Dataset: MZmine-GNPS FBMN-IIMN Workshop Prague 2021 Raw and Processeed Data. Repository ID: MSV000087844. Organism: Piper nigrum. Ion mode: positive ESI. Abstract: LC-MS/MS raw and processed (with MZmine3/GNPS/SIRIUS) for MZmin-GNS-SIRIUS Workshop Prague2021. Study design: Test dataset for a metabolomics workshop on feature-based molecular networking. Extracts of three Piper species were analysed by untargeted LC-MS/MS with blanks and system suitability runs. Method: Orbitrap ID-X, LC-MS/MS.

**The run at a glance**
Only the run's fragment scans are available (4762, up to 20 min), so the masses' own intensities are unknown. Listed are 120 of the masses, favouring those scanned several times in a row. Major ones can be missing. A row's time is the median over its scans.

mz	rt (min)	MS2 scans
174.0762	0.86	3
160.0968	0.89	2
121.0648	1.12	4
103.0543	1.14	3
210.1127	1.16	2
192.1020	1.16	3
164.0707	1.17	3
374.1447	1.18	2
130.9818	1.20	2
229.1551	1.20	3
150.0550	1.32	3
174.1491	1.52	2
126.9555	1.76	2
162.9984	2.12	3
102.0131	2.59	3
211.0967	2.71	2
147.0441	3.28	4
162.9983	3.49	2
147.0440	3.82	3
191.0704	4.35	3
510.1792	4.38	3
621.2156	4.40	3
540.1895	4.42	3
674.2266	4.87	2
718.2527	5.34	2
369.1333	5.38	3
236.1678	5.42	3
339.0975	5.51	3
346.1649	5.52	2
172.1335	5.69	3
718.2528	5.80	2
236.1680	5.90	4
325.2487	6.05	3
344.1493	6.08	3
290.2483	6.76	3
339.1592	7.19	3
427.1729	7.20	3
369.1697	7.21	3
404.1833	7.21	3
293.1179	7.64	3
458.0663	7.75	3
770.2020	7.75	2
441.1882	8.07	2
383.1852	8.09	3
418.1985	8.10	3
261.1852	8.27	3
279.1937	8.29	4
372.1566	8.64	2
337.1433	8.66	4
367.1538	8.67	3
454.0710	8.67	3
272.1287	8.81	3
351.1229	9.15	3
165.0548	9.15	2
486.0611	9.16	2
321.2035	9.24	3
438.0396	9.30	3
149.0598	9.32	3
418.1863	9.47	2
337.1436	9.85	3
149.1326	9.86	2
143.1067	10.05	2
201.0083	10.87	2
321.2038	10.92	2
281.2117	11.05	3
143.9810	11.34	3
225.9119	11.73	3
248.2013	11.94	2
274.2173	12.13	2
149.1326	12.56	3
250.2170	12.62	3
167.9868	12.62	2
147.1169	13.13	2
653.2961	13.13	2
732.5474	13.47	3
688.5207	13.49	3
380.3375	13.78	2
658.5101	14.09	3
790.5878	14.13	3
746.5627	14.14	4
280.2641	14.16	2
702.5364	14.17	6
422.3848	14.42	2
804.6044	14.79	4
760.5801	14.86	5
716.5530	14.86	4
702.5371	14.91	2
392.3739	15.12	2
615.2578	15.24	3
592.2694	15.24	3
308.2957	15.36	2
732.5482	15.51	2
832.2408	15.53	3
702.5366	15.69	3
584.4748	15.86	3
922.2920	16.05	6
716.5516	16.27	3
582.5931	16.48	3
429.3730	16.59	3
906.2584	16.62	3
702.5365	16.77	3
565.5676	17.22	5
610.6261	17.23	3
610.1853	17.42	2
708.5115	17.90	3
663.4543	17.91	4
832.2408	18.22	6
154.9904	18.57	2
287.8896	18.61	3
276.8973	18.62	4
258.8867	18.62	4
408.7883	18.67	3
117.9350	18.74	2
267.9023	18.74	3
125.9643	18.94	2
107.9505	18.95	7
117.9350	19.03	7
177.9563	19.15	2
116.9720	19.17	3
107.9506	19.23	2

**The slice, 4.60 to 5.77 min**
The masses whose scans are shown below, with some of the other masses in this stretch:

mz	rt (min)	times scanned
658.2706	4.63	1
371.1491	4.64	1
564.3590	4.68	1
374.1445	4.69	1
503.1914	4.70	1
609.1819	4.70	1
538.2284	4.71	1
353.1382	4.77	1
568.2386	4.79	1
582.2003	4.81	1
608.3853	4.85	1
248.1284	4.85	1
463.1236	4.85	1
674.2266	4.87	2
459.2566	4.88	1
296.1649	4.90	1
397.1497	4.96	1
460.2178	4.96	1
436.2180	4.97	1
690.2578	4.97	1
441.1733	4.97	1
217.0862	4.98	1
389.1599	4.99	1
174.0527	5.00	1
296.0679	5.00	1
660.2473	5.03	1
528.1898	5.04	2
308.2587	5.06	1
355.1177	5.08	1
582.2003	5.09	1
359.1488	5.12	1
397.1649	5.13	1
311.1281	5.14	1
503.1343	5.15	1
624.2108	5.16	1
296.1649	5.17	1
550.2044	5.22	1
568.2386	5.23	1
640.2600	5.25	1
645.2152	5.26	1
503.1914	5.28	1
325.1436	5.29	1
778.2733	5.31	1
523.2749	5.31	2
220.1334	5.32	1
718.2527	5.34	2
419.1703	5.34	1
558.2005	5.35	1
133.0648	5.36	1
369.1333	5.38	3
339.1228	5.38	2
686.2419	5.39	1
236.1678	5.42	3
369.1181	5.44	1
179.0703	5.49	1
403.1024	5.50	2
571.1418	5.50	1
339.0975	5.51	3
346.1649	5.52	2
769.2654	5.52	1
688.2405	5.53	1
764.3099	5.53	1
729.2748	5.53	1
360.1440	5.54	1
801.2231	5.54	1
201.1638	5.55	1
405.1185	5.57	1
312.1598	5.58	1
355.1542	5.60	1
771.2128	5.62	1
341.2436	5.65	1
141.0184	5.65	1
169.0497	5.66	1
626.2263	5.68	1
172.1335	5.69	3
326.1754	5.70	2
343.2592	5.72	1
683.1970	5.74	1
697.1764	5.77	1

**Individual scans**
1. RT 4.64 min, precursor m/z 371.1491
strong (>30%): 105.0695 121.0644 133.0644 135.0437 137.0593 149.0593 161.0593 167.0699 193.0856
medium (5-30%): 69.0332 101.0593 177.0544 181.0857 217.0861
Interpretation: Ion formula C21H23O6+; adduct and structure open.
Peaks:
- 217.0861 C13H13O3+
- 193.0856 C11H13O3+
- 181.0857 C10H13O3+
- 177.0544 C10H9O3+
- 167.0699 C9H11O3+
- 161.0593 C10H9O2+
- 149.0593 C9H9O2+
- 137.0593 C8H9O2+
- 135.0437 C8H7O2+
- 133.0644 C9H9O+
- 121.0644 C8H9O+
- 105.0695 C8H9+
- 101.0593 C5H9O2+
- 69.0332 C4H5O+

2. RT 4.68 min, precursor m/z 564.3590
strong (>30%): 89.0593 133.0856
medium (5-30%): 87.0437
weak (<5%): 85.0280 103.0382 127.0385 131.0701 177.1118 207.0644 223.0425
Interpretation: C24H50O13, seen as [M+NH4]+; assigned to dodecaethylene glycol, OCCOCCOCCOCCOCCOCCOCCOCCOCCOCCOCCOCCO.
Peaks:
- 177.1118 C8H17O4+
- 133.0856 C6H13O3+
- 89.0593 C4H9O2+
- 87.0437 C4H7O2+
Candidates for C24H50O13 [M+NH4]+, with the chance of each:
- dodecaethylene glycol, OCCOCCOCCOCCOCCOCCOCCOCCOCCOCCOCCOCCO (0.96)
- none of these (0.04)

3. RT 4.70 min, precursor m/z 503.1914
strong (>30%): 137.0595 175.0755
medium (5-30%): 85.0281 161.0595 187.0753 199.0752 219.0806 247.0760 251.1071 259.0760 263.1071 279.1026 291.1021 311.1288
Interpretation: Neutral formula C26H32O11 ([M+H-H2O]+); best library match Dehydrodiconiferyl alcohol 4-O-beta-D-glucopyranoside, SMILES COc1cc(C2Oc3c(OC)cc(C=CCO)cc3C2CO)ccc1OC1OC(CO)C(O)C(O)C1O. A positional isomer or stereoisomer could give the same spectrum.
Peaks:
- 219.0806 C16H11O+
- 199.0752 C13H11O2+
- 187.0753 C12H11O2+
- 175.0755 C11H11O2+
- 161.0595 C10H9O2+
- 137.0595 C8H9O2+
- 85.0281 C4H5O2+

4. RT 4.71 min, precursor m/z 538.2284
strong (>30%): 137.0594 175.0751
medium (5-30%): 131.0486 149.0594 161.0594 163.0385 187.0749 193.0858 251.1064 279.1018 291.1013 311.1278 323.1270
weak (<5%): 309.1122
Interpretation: Elutes with scan 3, and the two masses fit one molecule, C26H32O11, as [M+H-H2O]+ there and [M+NH4]+ here. C26H32O11, [M+NH4]+: Dehydrodiconiferyl alcohol 4-O-beta-D-glucopyranoside or an isomer (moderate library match). COc1cc(C2Oc3c(OC)cc(C=CCO)cc3C2CO)ccc1OC1OC(CO)C(O)C(O)C1O.
Peaks:
- 311.1278 C19H19O4+
- 291.1013 C19H15O3+
- 279.1018 C18H15O3+
- 251.1064 C17H15O2+
- 193.0858 C11H13O3+
- 187.0749 C12H11O2+
- 175.0751 C11H11O2+
- 161.0594 C10H9O2+
- 149.0594 C9H9O2+
- 137.0594 C8H9O2+
- 131.0486 C9H7O+

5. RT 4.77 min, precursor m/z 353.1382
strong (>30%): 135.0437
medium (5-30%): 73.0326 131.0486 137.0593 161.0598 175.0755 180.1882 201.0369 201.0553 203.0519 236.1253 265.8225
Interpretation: Ion formula C21H21O5+; adduct and structure open.
Peaks:
- 175.0755 C11H11O2+
- 161.0598 C10H9O2+
- 137.0593 C8H9O2+
- 135.0437 C8H7O2+
- 131.0486 C9H7O+

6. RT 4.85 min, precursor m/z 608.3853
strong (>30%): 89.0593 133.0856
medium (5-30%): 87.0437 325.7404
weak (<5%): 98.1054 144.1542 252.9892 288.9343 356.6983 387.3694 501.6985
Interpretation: C26H54O14, seen as [M+NH4]+; assigned to HO-PEG13-OH, OCCOCCOCCOCCOCCOCCOCCOCCOCCOCCOCCOCCOCCO. Class: Organooxygen compounds.
Peaks:
- 133.0856 C6H13O3+
- 89.0593 C4H9O2+
- 87.0437 C4H7O2+
Candidates for C26H54O14 [M+NH4]+, with the chance of each:
- HO-PEG13-OH, OCCOCCOCCOCCOCCOCCOCCOCCOCCOCCOCCOCCOCCO (0.94)
- none of these (0.06)

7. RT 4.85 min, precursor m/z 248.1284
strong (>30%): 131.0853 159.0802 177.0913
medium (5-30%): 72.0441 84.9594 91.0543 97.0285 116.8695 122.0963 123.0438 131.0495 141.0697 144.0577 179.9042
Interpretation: Ion formula C14H18NO3+; adduct and structure open.
Peaks:
- 177.0913 C11H13O2+ (C3H5NO lost)
- 159.0802 C11H11O+ (C3H7NO2 lost)
- 141.0697 C11H9+
- 131.0853 C10H11+
- 131.0495 C9H7O+
- 123.0438 C7H7O2+
- 122.0963 C8H12N+
- 97.0285 C5H5O2+
- 91.0543 C7H7+
- 72.0441 C3H6NO+

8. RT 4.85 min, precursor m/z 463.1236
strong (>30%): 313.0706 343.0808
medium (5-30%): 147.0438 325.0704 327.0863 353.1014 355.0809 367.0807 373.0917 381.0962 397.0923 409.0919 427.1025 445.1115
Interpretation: Ion formula C22H23O11+; adduct and structure open.
Peaks:
- 445.1115 C22H21O10+ (H2O lost)
- 427.1025 C22H19O9+ (2 H2O lost)
- 409.0919 C22H17O8+ (3 H2O lost)
- 397.0923 C21H17O8+
- 381.0962 C21H17O7+
- 373.0917 C19H17O8+ (C3H6O3 lost)
- 367.0807 C20H15O7+
- 355.0809 C19H15O7+
- 353.1014 C20H17O6+
- 343.0808 C18H15O7+
- 327.0863 C18H15O6+
- 325.0704 C18H13O6+
- 313.0706 C17H13O6+
- 147.0438 C9H7O2+

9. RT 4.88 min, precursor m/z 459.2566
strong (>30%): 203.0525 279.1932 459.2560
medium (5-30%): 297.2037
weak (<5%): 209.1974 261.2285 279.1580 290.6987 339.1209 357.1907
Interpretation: C21H40NaO9+; most likely C21H40O9 as [M+Na]+. No structure assigned.
Peaks:
- 459.2560 C21H40NaO9+ (precursor)
- 297.2037 C15H30NaO4+
- 279.1932 C15H28NaO3+
- 203.0525 C6H12NaO6+

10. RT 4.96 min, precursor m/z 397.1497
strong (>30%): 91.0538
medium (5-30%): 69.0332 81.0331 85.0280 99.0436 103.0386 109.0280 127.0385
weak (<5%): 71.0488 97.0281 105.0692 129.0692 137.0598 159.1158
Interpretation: Ion formula C19H25O9+; adduct and structure open.
Peaks:
- 127.0385 C6H7O3+
- 109.0280 C6H5O2+
- 103.0386 C4H7O3+
- 99.0436 C5H7O2+
- 91.0538 C7H7+
- 85.0280 C4H5O2+
- 81.0331 C5H5O+
- 69.0332 C4H5O+

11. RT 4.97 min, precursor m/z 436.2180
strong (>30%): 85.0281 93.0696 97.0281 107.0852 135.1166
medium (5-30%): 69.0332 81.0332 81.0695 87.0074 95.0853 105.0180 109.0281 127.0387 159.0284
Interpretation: C19H34NO10+; most likely C19H30O10 as [M+NH4]+. No structure assigned.
Peaks:
- 159.0284 C6H7O5+
- 135.1166 C10H15+
- 127.0387 C6H7O3+
- 109.0281 C6H5O2+
- 107.0852 C8H11+
- 105.0180 C3H5O4+
- 97.0281 C5H5O2+
- 95.0853 C7H11+
- 93.0696 C7H9+
- 87.0074 C3H3O3+
- 85.0281 C4H5O2+
- 81.0695 C6H9+
- 81.0332 C5H5O+
- 69.0332 C4H5O+
Candidates for C19H30O10 [M+NH4]+, with the chance of each:
- CC(C)C1=CC(OC2OC(COC(=O)CC(=O)O)C(O)C(O)C2O)C(C)(O)CC1 (0.11)
- CC(C)C1=C(OC2OC(COC(=O)CC(=O)O)C(O)C(O)C2O)CC(C)(O)CC1 (0.04)
- none of these (0.85)

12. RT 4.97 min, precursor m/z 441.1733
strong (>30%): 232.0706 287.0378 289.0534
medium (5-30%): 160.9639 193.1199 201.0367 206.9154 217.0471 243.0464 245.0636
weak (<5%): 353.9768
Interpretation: Comes out with scan 11, and together they fit one molecule, C19H30O10, as [M+NH4]+ there and [M+Na]+ here. The ion is then C19H30NaO10+.
Peaks:
- 287.0378 C11H11O9+
- 243.0464 C8H12NaO7+
- 232.0706 C11H13NaO4+•
- 217.0471 C10H10NaO4+
- 201.0367 C6H10NaO6+
- 193.1199 C10H18NaO2+

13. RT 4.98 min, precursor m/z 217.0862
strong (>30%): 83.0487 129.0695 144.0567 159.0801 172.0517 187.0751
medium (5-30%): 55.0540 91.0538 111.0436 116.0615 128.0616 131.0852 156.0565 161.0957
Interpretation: Ion formula C13H13O3+; adduct and structure open.
Peaks:
- 187.0751 C12H11O2+ (CH2O lost)
- 172.0517 C11H8O2+•
- 161.0957 C11H13O+ (C2O2 lost)
- 159.0801 C11H11O+ (C2H2O2 lost)
- 156.0565 C11H8O+•
- 144.0567 C10H8O+•
- 131.0852 C10H11+ (C3H2O3 lost)
- 129.0695 C10H9+ (C3H4O3 lost)
- 128.0616 C10H8+•
- 116.0615 C9H8+•
- 111.0436 C6H7O2+
- 91.0538 C7H7+
- 83.0487 C5H7O+
- 55.0540 C4H7+

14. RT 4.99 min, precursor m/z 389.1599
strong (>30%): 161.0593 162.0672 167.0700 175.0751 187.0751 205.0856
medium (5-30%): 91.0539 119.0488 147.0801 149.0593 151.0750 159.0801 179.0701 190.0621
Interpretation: Ion formula C21H25O7+; adduct and structure open.
Peaks:
- 205.0856 C12H13O3+
- 190.0621 C11H10O3+•
- 187.0751 C12H11O2+
- 179.0701 C10H11O3+
- 175.0751 C11H11O2+
- 167.0700 C9H11O3+
- 162.0672 C10H10O2+•
- 161.0593 C10H9O2+
- 159.0801 C11H11O+
- 151.0750 C9H11O2+
- 149.0593 C9H9O2+
- 147.0801 C10H11O+
- 119.0488 C8H7O+
- 91.0539 C7H7+

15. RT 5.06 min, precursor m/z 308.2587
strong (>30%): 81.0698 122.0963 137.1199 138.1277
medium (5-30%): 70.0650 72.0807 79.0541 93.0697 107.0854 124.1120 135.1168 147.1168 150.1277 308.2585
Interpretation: Ion formula C19H34NO2+; adduct and structure open.
Peaks:
- 308.2585 C19H34NO2+ (precursor)
- 150.1277 C10H16N+
- 147.1168 C11H15+
- 138.1277 C9H16N+
- 135.1168 C10H15+
- 124.1120 C8H14N+
- 122.0963 C8H12N+
- 107.0854 C8H11+
- 93.0697 C7H9+
- 81.0698 C6H9+
- 79.0541 C6H7+
- 72.0807 C4H10N+
- 70.0650 C4H8N+

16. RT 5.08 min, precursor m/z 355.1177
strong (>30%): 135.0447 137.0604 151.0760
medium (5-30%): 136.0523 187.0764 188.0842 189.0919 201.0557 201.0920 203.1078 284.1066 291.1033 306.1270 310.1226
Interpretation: Ion formula probably C20H19O6+. This spectrum alone may not be enough to confirm it.

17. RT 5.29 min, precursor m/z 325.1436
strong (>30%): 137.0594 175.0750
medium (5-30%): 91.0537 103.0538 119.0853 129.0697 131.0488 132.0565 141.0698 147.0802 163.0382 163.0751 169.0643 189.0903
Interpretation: Ion formula C20H21O4+; adduct and structure open.
Peaks:
- 189.0903 C12H13O2+
- 175.0750 C11H11O2+
- 169.0643 C12H9O+
- 163.0751 C10H11O2+
- 163.0382 C9H7O3+
- 147.0802 C10H11O+
- 141.0698 C11H9+
- 137.0594 C8H9O2+
- 131.0488 C9H7O+
- 129.0697 C10H9+
- 119.0853 C9H11+
- 103.0538 C8H7+
- 91.0537 C7H7+

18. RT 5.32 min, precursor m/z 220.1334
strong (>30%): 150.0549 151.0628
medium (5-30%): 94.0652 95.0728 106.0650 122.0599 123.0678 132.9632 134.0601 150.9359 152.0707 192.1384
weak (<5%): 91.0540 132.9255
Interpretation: C13H18NO2+; most likely C13H17NO2 as [M+H]+. No structure assigned.
Peaks:
- 192.1384 C12H18NO+ (CO lost)
- 152.0707 C8H10NO2+ (C5H8 lost)
- 151.0628 C8H9NO2+•
- 150.0549 C8H8NO2+ (C5H10 lost)
- 134.0601 C8H8NO+ (C5H10O lost)
- 123.0678 C7H9NO+•
- 122.0599 C7H8NO+ (C6H10O lost)
- 106.0650 C7H8N+
- 94.0652 C6H8N+
- 91.0540 C7H7+

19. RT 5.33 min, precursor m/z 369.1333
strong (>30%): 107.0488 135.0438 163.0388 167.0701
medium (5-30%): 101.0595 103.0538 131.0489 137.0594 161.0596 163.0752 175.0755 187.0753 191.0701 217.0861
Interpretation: Ion formula probably C21H21O6+.
Peaks:
- 217.0861 C13H13O3+
- 191.0701 C11H11O3+
- 187.0753 C12H11O2+
- 175.0755 C11H11O2+
- 167.0701 C9H11O3+
- 163.0752 C10H11O2+
- 163.0388 C9H7O3+
- 161.0596 C10H9O2+
- 137.0594 C8H9O2+
- 135.0438 C8H7O2+
- 131.0489 C9H7O+
- 107.0488 C7H7O+
- 103.0538 C8H7+
- 101.0595 C5H9O2+

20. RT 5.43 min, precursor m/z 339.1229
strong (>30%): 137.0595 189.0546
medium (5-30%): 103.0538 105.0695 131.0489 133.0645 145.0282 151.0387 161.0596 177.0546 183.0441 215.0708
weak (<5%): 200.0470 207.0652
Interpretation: Ion formula C20H19O5+; adduct and structure open.
Peaks:
- 189.0546 C11H9O3+
- 183.0441 C12H7O2+
- 177.0546 C10H9O3+
- 161.0596 C10H9O2+
- 151.0387 C8H7O3+
- 145.0282 C9H5O2+
- 137.0595 C8H9O2+
- 133.0645 C9H9O+
- 131.0489 C9H7O+
- 105.0695 C8H9+
- 103.0538 C8H7+

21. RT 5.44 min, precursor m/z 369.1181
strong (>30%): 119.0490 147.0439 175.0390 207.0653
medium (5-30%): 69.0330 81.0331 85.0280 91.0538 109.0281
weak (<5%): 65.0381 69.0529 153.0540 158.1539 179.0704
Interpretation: Ion formula C17H21O9+; adduct and structure open.
Peaks:
- 207.0653 C11H11O4+
- 175.0390 C10H7O3+
- 147.0439 C9H7O2+
- 119.0490 C8H7O+
- 109.0281 C6H5O2+
- 91.0538 C7H7+
- 85.0280 C4H5O2+
- 81.0331 C5H5O+
- 69.0330 C4H5O+

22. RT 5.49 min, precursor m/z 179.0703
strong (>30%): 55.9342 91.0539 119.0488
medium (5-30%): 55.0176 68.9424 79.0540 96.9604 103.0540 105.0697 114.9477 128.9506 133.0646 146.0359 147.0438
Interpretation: Ion formula C10H11O3+; adduct and structure open. Possibly formed in the source.
Peaks:
- 147.0438 C9H7O2+ (CH4O lost)
- 133.0646 C9H9O+ (CH2O2 lost)
- 119.0488 C8H7O+ (C2H4O2 lost)
- 105.0697 C8H9+ (C2H2O3 lost)
- 103.0540 C8H7+ (C2H4O3 lost)
- 91.0539 C7H7+ (C3H4O3 lost)
- 79.0540 C6H7+
- 55.0176 C3H3O+

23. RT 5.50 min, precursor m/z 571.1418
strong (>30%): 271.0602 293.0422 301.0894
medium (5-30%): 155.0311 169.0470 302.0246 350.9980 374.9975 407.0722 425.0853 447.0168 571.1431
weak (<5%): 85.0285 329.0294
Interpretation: C26H28NaO13+; most likely C26H28O13 as [M+Na]+. No structure assigned.
Peaks:
- 571.1431 C26H28NaO13+ (precursor)
- 425.0853 C22H17O9+
- 407.0722 C20H16NaO8+
- 301.0894 C11H18NaO8+
- 293.0422 C15H10NaO5+
- 271.0602 C15H11O5+
- 169.0470 C6H10NaO4+
- 155.0311 C5H8NaO4+
- 85.0285 C4H5O2+

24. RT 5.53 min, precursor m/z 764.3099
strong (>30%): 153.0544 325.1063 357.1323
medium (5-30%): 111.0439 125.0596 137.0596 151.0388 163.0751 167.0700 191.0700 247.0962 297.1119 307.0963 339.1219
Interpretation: C37H50NO16+; most likely C37H46O16 as [M+NH4]+. No structure assigned.
Peaks:
- 357.1323 C20H21O6+
- 339.1219 C20H19O5+
- 325.1063 C19H17O5+
- 307.0963 C19H15O4+
- 297.1119 C18H17O4+
- 247.0962 C14H15O4+
- 191.0700 C11H11O3+
- 167.0700 C9H11O3+
- 163.0751 C10H11O2+
- 153.0544 C8H9O3+
- 151.0388 C8H7O3+
- 137.0596 C8H9O2+
- 125.0596 C7H9O2+
- 111.0439 C6H7O2+

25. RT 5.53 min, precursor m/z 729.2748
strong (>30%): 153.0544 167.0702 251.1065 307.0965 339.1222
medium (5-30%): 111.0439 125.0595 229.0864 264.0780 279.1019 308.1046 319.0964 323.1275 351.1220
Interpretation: Ion formula C37H45O15+; adduct and structure open.
Peaks:
- 351.1220 C21H19O5+
- 339.1222 C20H19O5+
- 323.1275 C20H19O4+
- 319.0964 C20H15O4+
- 308.1046 C19H16O4+•
- 307.0965 C19H15O4+
- 279.1019 C18H15O3+
- 264.0780 C17H12O3+•
- 251.1065 C17H15O2+
- 167.0702 C9H11O3+
- 153.0544 C8H9O3+
- 125.0595 C7H9O2+
- 111.0439 C6H7O2+

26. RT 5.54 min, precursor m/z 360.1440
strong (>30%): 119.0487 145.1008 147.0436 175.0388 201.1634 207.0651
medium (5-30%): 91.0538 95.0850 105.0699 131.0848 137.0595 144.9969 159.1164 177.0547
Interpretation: Ion formula C19H22NO6+; adduct and structure open.
Peaks:
- 207.0651 C11H11O4+
- 177.0547 C10H9O3+
- 175.0388 C10H7O3+
- 159.1164 C12H15+
- 147.0436 C9H7O2+
- 145.1008 C11H13+
- 137.0595 C8H9O2+
- 131.0848 C10H11+
- 119.0487 C8H7O+
- 105.0699 C8H9+
- 95.0850 C7H11+
- 91.0538 C7H7+

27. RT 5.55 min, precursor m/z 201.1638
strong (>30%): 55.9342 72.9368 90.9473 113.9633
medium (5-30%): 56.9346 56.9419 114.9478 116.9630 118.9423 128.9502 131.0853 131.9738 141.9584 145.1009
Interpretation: Ion formula probably C15H21+. Some main peaks are unassigned, so the spectrum may be mixed.

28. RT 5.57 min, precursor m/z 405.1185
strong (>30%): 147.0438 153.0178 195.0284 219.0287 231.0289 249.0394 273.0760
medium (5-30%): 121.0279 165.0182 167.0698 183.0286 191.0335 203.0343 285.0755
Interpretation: C20H21O9+; most likely C20H20O9 as [M+H]+. No structure assigned.
Peaks:
- 285.0755 C16H13O5+
- 273.0760 C15H13O5+
- 249.0394 C12H9O6+
- 231.0289 C12H7O5+
- 219.0287 C11H7O5+
- 203.0343 C11H7O4+
- 195.0284 C9H7O5+
- 191.0335 C10H7O4+
- 183.0286 C8H7O5+
- 167.0698 C9H11O3+
- 165.0182 C8H5O4+
- 153.0178 C7H5O4+
- 147.0438 C9H7O2+
- 121.0279 C7H5O2+

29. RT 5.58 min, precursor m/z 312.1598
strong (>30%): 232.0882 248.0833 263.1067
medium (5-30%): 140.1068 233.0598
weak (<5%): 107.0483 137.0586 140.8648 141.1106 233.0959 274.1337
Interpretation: Ion formula C19H22NO3+; adduct and structure open.
Peaks:
- 263.1067 C18H15O2+
- 248.0833 C17H12O2+•
- 233.0959 C17H13O+
- 232.0882 C17H12O+•
- 140.1068 C8H14NO+
- 137.0586 C8H9O2+
- 107.0483 C7H7O+

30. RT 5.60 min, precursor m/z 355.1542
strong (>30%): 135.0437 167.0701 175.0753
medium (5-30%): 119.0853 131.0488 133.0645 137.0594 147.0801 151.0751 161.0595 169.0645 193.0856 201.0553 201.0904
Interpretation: Ion formula C21H23O5+; adduct and structure open.
Peaks:
- 201.0904 C13H13O2+
- 193.0856 C11H13O3+
- 175.0753 C11H11O2+
- 169.0645 C12H9O+
- 167.0701 C9H11O3+
- 161.0595 C10H9O2+
- 151.0751 C9H11O2+
- 147.0801 C10H11O+
- 137.0594 C8H9O2+
- 135.0437 C8H7O2+
- 133.0645 C9H9O+
- 131.0488 C9H7O+
- 119.0853 C9H11+

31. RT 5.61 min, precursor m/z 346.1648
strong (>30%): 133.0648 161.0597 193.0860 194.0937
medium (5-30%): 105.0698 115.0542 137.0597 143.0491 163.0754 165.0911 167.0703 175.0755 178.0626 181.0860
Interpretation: Ion formula C19H24NO5+; adduct and structure open.
Peaks:
- 194.0937 C11H14O3+•
- 193.0860 C11H13O3+
- 181.0860 C10H13O3+
- 178.0626 C10H10O3+•
- 175.0755 C11H11O2+
- 167.0703 C9H11O3+
- 165.0911 C10H13O2+
- 163.0754 C10H11O2+
- 161.0597 C10H9O2+
- 143.0491 C10H7O+
- 137.0597 C8H9O2+
- 133.0648 C9H9O+
- 115.0542 C9H7+
- 105.0698 C8H9+

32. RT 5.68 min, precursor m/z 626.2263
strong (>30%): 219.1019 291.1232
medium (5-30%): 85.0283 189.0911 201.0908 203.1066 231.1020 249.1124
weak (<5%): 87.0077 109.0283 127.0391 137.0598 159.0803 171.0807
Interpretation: Small ions: 85.0283 C4H5O2+. Tentative formulas, best first: C23H41NNaO17+, score 0.09.

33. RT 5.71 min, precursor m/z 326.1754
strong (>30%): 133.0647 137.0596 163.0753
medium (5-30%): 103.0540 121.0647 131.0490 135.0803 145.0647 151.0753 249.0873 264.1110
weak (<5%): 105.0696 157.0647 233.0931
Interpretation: Ion formula C20H24NO3+; adduct and structure open.
Peaks:
- 163.0753 C10H11O2+
- 151.0753 C9H11O2+
- 145.0647 C10H9O+
- 137.0596 C8H9O2+
- 135.0803 C9H11O+
- 133.0647 C9H9O+
- 131.0490 C9H7O+
- 121.0647 C8H9O+
- 105.0696 C8H9+
- 103.0540 C8H7+

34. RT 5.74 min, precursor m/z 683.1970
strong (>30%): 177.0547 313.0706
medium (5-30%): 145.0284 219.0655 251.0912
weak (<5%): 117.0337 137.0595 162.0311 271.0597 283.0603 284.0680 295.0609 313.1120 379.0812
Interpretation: C34H35O15+ fits the precursor's mass; [M+H]+ of C34H34O15. Structure not assigned.
Peaks:
- 313.0706 C17H13O6+
- 251.0912 C13H15O5+
- 219.0655 C12H11O4+
- 177.0547 C10H9O3+
- 145.0284 C9H5O2+

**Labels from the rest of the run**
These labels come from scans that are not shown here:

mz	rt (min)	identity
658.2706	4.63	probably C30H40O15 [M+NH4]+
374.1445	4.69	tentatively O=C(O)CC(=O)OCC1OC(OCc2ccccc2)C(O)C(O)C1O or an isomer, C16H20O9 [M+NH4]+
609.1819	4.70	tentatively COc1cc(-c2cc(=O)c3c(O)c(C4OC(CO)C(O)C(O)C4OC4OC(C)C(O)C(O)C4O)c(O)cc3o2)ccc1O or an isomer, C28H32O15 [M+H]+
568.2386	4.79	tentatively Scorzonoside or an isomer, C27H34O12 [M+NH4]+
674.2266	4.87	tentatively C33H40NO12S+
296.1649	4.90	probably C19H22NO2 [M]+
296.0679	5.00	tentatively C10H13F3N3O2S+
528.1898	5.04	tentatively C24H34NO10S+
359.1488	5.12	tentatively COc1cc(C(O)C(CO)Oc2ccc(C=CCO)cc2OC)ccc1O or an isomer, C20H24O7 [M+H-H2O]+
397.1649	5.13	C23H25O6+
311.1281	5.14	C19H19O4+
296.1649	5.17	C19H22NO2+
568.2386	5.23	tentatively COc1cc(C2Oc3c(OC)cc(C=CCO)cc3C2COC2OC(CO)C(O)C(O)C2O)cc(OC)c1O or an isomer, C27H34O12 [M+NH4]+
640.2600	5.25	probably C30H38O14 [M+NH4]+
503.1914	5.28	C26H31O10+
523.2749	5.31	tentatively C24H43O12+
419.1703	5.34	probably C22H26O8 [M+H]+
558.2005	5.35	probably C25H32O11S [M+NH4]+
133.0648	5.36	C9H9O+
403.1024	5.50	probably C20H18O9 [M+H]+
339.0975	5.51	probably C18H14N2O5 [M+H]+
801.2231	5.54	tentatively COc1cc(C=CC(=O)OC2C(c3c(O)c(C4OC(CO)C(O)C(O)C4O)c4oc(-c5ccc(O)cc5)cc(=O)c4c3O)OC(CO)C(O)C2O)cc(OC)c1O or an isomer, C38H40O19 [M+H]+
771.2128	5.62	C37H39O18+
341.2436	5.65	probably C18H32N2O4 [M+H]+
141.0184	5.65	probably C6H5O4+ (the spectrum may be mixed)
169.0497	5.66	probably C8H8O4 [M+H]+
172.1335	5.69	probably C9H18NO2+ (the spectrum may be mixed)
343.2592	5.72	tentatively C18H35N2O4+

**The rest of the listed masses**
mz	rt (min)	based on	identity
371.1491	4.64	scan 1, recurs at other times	C21H23O6+ (perhaps background, or a peak's tail)
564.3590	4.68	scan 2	dodecaethylene glycol, C24H50O13 [M+NH4]+, usually a lab contaminant
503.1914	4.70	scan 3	putatively Dehydrodiconiferyl alcohol 4-O-beta-D-glucopyranoside or an isomer, C26H32O11 [M+H-H2O]+
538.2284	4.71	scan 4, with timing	probably [M+NH4]+ of the molecule that gives 503.1914 (C26H32O11)
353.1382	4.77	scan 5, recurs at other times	C21H21O5+ (perhaps background, or a peak's tail)
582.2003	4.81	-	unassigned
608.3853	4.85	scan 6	HO-PEG13-OH, C26H54O14 [M+NH4]+, usually a lab contaminant
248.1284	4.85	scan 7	C14H18NO3+
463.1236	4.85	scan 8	C22H23O11+
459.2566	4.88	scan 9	probably C21H40O9 [M+Na]+
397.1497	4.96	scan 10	C19H25O9+
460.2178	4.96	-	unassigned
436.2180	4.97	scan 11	probably C19H30O10 [M+NH4]+
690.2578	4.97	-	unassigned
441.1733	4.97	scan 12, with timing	probably [M+Na]+ of the molecule that gives 436.2180 (C19H30O10)
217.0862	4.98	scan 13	C13H13O3+
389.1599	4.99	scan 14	C21H25O7+
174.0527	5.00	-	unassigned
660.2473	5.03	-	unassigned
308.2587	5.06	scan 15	C19H34NO2+
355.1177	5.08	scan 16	tentatively C20H19O6+
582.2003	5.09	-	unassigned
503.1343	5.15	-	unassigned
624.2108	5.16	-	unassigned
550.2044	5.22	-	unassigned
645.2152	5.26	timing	probably [M+Na]+ of the molecule that gives 640.2600 (C30H38O14)
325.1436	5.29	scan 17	C20H21O4+
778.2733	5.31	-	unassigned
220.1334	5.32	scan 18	probably C13H17NO2 [M+H]+
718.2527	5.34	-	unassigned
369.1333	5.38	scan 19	tentatively C21H21O6+
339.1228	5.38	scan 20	C20H19O5+
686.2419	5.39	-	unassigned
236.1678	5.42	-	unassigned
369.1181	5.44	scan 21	C17H21O9+
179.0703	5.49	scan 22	C10H11O3+
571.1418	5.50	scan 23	probably C26H28O13 [M+Na]+
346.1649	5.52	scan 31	C19H24NO5+
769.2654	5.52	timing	probably [M+Na]+ of the molecule that gives 764.3099 (C37H46O16)
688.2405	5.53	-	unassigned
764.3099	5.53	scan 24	probably C37H46O16 [M+NH4]+
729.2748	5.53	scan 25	C37H45O15+
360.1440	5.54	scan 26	C19H22NO6+
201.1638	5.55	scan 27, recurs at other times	tentatively C15H21+ (the spectrum may be mixed) (perhaps background, or a peak's tail)
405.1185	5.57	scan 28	probably C20H20O9 [M+H]+
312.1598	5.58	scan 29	C19H22NO3+
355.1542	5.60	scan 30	C21H23O5+
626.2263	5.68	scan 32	unassigned
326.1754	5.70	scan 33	C20H24NO3+
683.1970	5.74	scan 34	probably C34H34O15 [M+H]+
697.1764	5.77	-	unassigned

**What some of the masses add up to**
- At 4.70 min, 2 masses probably come from one molecule, putatively Dehydrodiconiferyl alcohol 4-O-beta-D-glucopyranoside or an isomer (C26H32O11): 503.1914 [M+H-H2O]+ and 538.2284 [M+NH4]+.
- At 4.97 min, 2 masses probably come from one molecule, C19H30O10: 436.2180 [M+NH4]+ and 441.1733 [M+Na]+.
- At 5.25 min, 2 masses probably come from one molecule, C30H38O14: 640.2600 [M+NH4]+ and 645.2152 [M+Na]+.
- At 5.53 min, 2 masses probably come from one molecule, C37H46O16: 764.3099 [M+NH4]+ and 769.2654 [M+Na]+.